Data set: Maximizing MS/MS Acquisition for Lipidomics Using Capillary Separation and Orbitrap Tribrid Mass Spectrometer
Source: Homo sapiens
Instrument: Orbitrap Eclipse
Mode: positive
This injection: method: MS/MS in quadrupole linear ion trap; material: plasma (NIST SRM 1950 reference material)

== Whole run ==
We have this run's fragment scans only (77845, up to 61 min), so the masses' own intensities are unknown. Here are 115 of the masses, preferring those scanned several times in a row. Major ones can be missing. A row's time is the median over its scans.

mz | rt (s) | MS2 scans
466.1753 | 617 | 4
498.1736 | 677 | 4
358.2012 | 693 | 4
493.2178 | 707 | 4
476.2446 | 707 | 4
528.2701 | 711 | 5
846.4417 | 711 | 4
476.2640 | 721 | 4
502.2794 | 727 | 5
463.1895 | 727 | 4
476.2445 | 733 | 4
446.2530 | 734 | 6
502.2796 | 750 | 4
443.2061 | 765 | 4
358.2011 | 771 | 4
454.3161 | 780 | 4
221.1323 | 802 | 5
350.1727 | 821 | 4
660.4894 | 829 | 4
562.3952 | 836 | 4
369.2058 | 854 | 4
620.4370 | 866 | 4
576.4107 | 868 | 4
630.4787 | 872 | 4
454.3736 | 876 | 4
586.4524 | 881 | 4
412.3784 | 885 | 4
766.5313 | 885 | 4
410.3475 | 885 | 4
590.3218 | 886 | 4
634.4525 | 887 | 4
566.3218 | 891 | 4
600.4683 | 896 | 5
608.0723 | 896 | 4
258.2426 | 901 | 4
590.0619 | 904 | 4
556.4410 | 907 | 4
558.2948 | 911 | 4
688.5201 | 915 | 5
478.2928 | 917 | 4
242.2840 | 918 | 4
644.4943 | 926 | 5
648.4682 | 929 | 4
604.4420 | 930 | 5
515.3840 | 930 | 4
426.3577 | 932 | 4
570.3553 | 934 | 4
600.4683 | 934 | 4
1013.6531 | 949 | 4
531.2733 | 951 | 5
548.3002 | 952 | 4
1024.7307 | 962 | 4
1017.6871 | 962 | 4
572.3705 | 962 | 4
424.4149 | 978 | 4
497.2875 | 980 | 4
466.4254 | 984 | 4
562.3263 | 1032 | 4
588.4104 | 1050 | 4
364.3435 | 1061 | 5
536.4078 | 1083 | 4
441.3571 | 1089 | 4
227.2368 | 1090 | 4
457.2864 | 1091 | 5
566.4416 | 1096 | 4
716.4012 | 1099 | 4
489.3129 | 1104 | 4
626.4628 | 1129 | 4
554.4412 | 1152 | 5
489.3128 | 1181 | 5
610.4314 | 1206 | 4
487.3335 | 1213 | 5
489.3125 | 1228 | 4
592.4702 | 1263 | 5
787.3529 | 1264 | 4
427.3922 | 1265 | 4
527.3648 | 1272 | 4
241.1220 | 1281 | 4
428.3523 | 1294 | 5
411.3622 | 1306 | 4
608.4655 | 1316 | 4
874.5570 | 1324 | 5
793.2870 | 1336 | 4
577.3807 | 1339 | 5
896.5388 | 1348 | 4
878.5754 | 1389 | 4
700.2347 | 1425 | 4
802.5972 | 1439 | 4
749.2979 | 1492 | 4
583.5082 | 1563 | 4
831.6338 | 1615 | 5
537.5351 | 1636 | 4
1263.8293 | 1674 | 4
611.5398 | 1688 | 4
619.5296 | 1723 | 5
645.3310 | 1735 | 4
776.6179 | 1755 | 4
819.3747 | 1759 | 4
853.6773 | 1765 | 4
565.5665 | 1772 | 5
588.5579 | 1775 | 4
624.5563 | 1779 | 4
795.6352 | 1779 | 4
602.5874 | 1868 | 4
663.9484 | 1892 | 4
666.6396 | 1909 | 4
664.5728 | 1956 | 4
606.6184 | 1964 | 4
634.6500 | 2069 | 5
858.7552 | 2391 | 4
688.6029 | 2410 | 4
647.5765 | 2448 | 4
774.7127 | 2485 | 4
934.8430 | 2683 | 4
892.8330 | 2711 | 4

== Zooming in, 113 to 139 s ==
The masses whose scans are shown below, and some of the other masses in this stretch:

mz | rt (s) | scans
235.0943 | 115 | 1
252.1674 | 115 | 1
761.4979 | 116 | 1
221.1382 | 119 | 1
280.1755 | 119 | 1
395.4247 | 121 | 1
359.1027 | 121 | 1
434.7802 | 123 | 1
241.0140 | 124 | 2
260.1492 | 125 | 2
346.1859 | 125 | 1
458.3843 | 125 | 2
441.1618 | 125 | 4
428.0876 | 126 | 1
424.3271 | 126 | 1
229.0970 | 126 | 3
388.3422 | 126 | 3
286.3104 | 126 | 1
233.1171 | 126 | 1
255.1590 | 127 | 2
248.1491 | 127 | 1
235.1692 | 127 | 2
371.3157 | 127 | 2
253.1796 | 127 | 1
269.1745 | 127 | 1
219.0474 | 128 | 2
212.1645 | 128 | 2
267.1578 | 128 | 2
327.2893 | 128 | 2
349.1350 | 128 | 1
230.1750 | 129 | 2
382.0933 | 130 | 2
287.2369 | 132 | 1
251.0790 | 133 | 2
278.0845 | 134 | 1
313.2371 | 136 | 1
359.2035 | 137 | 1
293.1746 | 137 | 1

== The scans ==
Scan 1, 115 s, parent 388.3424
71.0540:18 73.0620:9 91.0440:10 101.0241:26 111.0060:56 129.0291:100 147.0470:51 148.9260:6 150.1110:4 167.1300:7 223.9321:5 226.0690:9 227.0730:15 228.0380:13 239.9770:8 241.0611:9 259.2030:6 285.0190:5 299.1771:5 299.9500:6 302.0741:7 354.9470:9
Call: Best ion formula, uncertain: C22H46NO4+. This scan alone may not settle the call. Much of the strong signal is not assigned to this ion.

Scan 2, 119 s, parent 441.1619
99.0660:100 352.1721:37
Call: Tentative formulas, best first: C18H25N4O9+ 0.23. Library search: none.

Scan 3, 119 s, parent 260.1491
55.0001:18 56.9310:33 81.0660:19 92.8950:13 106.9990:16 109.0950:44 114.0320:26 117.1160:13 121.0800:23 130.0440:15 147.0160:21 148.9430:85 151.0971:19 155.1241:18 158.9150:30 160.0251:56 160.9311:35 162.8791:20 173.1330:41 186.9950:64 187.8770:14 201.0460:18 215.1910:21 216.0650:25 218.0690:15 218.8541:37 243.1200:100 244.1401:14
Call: Best ion formula, uncertain: C12H22NO5+. This scan alone may not settle the call. Much of the strong signal is not assigned to this ion.

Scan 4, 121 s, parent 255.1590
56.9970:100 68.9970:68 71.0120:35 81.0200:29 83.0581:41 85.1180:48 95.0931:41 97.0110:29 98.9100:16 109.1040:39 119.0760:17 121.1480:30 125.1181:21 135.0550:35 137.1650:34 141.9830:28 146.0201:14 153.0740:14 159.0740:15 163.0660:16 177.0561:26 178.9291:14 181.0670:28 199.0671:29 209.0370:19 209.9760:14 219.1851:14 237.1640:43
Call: Best ion formula, uncertain: C14H23O4+.

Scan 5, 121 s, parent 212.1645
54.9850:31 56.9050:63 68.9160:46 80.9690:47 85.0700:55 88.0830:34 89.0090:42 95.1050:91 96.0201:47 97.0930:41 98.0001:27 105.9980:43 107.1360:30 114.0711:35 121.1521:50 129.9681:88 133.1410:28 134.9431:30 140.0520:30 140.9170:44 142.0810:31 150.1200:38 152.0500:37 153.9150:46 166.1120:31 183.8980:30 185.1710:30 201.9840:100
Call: Best ion formula, uncertain: C12H22NO2+. Much of the strong signal is not assigned to this ion.

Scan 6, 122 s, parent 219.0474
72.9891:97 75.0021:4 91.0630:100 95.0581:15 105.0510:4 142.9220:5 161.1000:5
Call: Best ion formula, uncertain: C12H11O2S+. This ion alone may not settle the call. Much of the strong signal is not assigned to this ion.

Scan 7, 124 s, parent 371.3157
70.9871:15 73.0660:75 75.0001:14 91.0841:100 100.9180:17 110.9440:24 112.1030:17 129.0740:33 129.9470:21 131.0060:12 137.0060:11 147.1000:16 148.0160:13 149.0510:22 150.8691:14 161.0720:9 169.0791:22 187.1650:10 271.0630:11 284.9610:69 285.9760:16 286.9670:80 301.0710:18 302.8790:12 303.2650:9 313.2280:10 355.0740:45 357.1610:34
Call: Best ion formula, uncertain: C22H43O4+. This ion alone may not settle the call. Much of the strong signal is not assigned to this ion.

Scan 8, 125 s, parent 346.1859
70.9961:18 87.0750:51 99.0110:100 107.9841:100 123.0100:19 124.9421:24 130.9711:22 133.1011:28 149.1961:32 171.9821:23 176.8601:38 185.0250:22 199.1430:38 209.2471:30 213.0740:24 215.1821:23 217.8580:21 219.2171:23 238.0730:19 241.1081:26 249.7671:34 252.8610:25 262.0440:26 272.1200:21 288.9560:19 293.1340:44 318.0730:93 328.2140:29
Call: No formula scored well. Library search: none.

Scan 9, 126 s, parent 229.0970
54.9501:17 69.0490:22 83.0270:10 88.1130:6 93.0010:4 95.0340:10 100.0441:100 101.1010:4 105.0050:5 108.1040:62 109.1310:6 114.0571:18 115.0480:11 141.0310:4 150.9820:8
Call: Best ion formula, uncertain: C13H13N2O2+. This scan alone may not settle the call. Much of the strong signal is not assigned to this ion.

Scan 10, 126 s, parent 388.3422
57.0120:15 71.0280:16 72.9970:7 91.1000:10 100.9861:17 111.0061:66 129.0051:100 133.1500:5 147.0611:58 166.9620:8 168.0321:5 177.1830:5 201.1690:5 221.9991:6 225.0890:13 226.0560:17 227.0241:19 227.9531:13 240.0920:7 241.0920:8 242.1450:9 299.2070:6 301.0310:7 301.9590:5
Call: Best ion formula, uncertain: C22H46NO4+. Much of the strong signal is not assigned to this ion.

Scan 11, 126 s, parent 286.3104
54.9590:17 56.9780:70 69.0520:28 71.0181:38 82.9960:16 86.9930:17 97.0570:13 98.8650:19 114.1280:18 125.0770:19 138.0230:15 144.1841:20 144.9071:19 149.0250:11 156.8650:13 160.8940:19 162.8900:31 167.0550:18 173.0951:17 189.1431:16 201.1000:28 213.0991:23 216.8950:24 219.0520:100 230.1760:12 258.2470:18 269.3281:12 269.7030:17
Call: Best ion formula, uncertain: C18H40NO+. Much of the strong signal is not assigned to this ion.

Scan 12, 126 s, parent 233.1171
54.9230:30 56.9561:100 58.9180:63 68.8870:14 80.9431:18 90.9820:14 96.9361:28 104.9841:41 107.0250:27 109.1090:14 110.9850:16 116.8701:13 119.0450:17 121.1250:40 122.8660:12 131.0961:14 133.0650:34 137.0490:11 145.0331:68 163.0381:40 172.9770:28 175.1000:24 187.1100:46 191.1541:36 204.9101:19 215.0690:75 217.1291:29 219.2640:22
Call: Best ion formula, uncertain: C14H17O3+. Much of the strong signal is not assigned to this ion.

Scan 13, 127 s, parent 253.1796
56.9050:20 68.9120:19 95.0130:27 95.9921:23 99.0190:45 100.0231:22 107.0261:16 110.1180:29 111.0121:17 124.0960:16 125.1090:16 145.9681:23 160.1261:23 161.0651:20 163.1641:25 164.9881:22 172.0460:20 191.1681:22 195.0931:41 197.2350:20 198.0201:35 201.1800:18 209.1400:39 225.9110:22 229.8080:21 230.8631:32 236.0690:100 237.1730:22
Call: Best ion formula, uncertain: C15H25O3+. This ion alone may not settle the call. Much of the strong signal is not assigned to this ion.

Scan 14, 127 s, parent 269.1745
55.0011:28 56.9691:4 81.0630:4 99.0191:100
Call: Composition C15H25O4+; not identified further. This scan alone may not settle the call. Much of the strong signal is not assigned to this ion.

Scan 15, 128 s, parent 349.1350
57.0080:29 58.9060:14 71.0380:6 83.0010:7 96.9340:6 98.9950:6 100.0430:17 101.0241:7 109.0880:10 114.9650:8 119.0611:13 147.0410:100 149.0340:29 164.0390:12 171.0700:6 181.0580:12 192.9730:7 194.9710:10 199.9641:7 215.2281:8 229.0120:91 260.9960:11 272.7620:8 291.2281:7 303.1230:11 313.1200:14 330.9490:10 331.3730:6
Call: Best ion formula, uncertain: C22H22O2P+. This scan alone may not settle the call. Much of the strong signal is not assigned to this ion.

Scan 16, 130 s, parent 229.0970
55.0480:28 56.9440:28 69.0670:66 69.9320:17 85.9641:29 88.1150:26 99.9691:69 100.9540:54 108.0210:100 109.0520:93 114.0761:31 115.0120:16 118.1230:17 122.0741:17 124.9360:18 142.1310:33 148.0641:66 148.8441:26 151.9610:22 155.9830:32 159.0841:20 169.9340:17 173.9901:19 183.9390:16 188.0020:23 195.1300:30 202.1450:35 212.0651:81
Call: Best ion formula, uncertain: C13H13N2O2+. Much of the strong signal is not assigned to this ion.

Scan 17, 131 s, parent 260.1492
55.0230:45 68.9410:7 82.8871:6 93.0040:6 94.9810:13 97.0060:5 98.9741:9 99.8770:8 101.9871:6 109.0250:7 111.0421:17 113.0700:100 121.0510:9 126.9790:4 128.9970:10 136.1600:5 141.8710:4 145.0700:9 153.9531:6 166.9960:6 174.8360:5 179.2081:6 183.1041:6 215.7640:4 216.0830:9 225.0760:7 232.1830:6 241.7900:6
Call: Best ion formula, uncertain: C12H22NO5+. This scan alone may not settle the call. Much of the strong signal is not assigned to this ion.

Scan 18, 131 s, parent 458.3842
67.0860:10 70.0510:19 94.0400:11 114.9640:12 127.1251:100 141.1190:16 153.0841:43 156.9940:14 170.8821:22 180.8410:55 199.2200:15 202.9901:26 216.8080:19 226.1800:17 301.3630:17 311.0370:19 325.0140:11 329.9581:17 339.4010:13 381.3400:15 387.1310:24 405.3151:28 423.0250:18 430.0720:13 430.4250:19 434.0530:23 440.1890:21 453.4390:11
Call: No formula scored well. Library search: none.

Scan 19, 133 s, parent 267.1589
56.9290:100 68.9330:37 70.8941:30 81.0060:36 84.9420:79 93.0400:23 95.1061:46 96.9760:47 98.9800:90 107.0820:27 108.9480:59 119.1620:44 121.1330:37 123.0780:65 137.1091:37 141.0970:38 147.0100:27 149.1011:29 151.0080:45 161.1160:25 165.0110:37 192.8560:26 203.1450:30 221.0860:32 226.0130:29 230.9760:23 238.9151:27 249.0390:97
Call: Best ion formula, uncertain: C15H23O4+. This scan alone may not settle the call. Much of the strong signal is not assigned to this ion.

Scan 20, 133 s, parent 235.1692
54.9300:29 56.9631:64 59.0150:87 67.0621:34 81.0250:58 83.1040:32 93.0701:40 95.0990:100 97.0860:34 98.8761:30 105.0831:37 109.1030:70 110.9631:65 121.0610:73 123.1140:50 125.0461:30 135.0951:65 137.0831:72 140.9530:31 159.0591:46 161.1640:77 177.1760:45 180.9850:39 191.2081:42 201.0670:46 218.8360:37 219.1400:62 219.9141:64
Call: Best ion formula, uncertain: C15H23O2+. Much of the strong signal is not assigned to this ion.

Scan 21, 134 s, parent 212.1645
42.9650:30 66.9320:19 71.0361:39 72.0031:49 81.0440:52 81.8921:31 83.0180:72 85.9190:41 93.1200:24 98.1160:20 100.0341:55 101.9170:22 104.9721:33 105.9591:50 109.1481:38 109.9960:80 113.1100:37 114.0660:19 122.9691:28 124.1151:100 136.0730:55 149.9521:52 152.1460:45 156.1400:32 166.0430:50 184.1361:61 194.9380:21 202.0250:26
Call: Best ion formula, uncertain: C12H22NO2+.

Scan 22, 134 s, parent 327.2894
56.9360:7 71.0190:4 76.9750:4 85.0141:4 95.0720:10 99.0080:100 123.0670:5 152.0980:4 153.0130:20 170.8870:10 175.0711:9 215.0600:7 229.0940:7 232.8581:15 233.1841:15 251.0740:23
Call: Best ion formula, uncertain: C20H39O3+. This ion alone may not settle the call.

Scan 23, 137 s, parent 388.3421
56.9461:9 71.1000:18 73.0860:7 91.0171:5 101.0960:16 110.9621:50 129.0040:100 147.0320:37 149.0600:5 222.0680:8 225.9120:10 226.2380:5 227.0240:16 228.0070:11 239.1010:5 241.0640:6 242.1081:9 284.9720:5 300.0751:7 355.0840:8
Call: Best ion formula, uncertain: C22H46NO4+. Much of the strong signal is not assigned to this ion.

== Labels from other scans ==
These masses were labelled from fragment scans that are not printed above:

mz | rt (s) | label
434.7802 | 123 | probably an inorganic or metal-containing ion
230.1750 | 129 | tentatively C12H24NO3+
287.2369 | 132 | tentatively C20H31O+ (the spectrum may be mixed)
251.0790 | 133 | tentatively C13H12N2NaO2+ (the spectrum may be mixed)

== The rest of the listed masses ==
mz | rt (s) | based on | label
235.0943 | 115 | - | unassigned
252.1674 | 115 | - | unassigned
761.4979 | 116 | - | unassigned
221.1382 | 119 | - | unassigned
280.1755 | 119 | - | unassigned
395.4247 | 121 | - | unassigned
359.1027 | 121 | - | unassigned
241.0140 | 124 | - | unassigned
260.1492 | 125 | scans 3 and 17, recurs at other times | tentatively C12H22NO5+ (the spectrum may be mixed) (perhaps background, or a peak's tail)
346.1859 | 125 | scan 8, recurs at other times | unassigned (perhaps background, or a peak's tail)
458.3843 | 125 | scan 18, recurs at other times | unassigned (perhaps background, or a peak's tail)
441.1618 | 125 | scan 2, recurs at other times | unassigned (perhaps background, or a peak's tail)
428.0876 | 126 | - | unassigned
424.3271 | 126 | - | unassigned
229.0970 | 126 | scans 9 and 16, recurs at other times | tentatively C13H13N2O2+ (the spectrum may be mixed) (perhaps background, or a peak's tail)
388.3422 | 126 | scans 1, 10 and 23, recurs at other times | tentatively C22H46NO4+ (the spectrum may be mixed) (perhaps background, or a peak's tail)
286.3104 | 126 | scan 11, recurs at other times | tentatively C18H40NO+ (the spectrum may be mixed) (perhaps background, or a peak's tail)
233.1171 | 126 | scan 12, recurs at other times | tentatively C14H17O3+ (the spectrum may be mixed) (perhaps background, or a peak's tail)
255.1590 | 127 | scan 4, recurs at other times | tentatively C14H23O4+ (perhaps background, or a peak's tail)
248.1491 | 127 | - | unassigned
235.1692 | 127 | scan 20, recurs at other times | tentatively C15H23O2+ (the spectrum may be mixed) (perhaps background, or a peak's tail)
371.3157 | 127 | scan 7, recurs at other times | tentatively C22H43O4+ (the spectrum may be mixed) (perhaps background, or a peak's tail)
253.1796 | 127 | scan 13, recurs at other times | tentatively C15H25O3+ (the spectrum may be mixed) (perhaps background, or a peak's tail)
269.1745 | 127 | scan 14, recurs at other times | probably C15H25O4+ (the spectrum may be mixed) (perhaps background, or a peak's tail)
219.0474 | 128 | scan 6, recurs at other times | tentatively C12H11O2S+ (the spectrum may be mixed) (perhaps background, or a peak's tail)
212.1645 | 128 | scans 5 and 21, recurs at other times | tentatively C12H22NO2+ (the spectrum may be mixed) (perhaps background, or a peak's tail)
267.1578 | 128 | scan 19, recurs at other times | tentatively C15H23O4+ (the spectrum may be mixed) (perhaps background, or a peak's tail)
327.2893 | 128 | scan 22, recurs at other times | tentatively C20H39O3+ (perhaps background, or a peak's tail)
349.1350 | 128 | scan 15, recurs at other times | tentatively C22H22O2P+ (the spectrum may be mixed) (perhaps background, or a peak's tail)
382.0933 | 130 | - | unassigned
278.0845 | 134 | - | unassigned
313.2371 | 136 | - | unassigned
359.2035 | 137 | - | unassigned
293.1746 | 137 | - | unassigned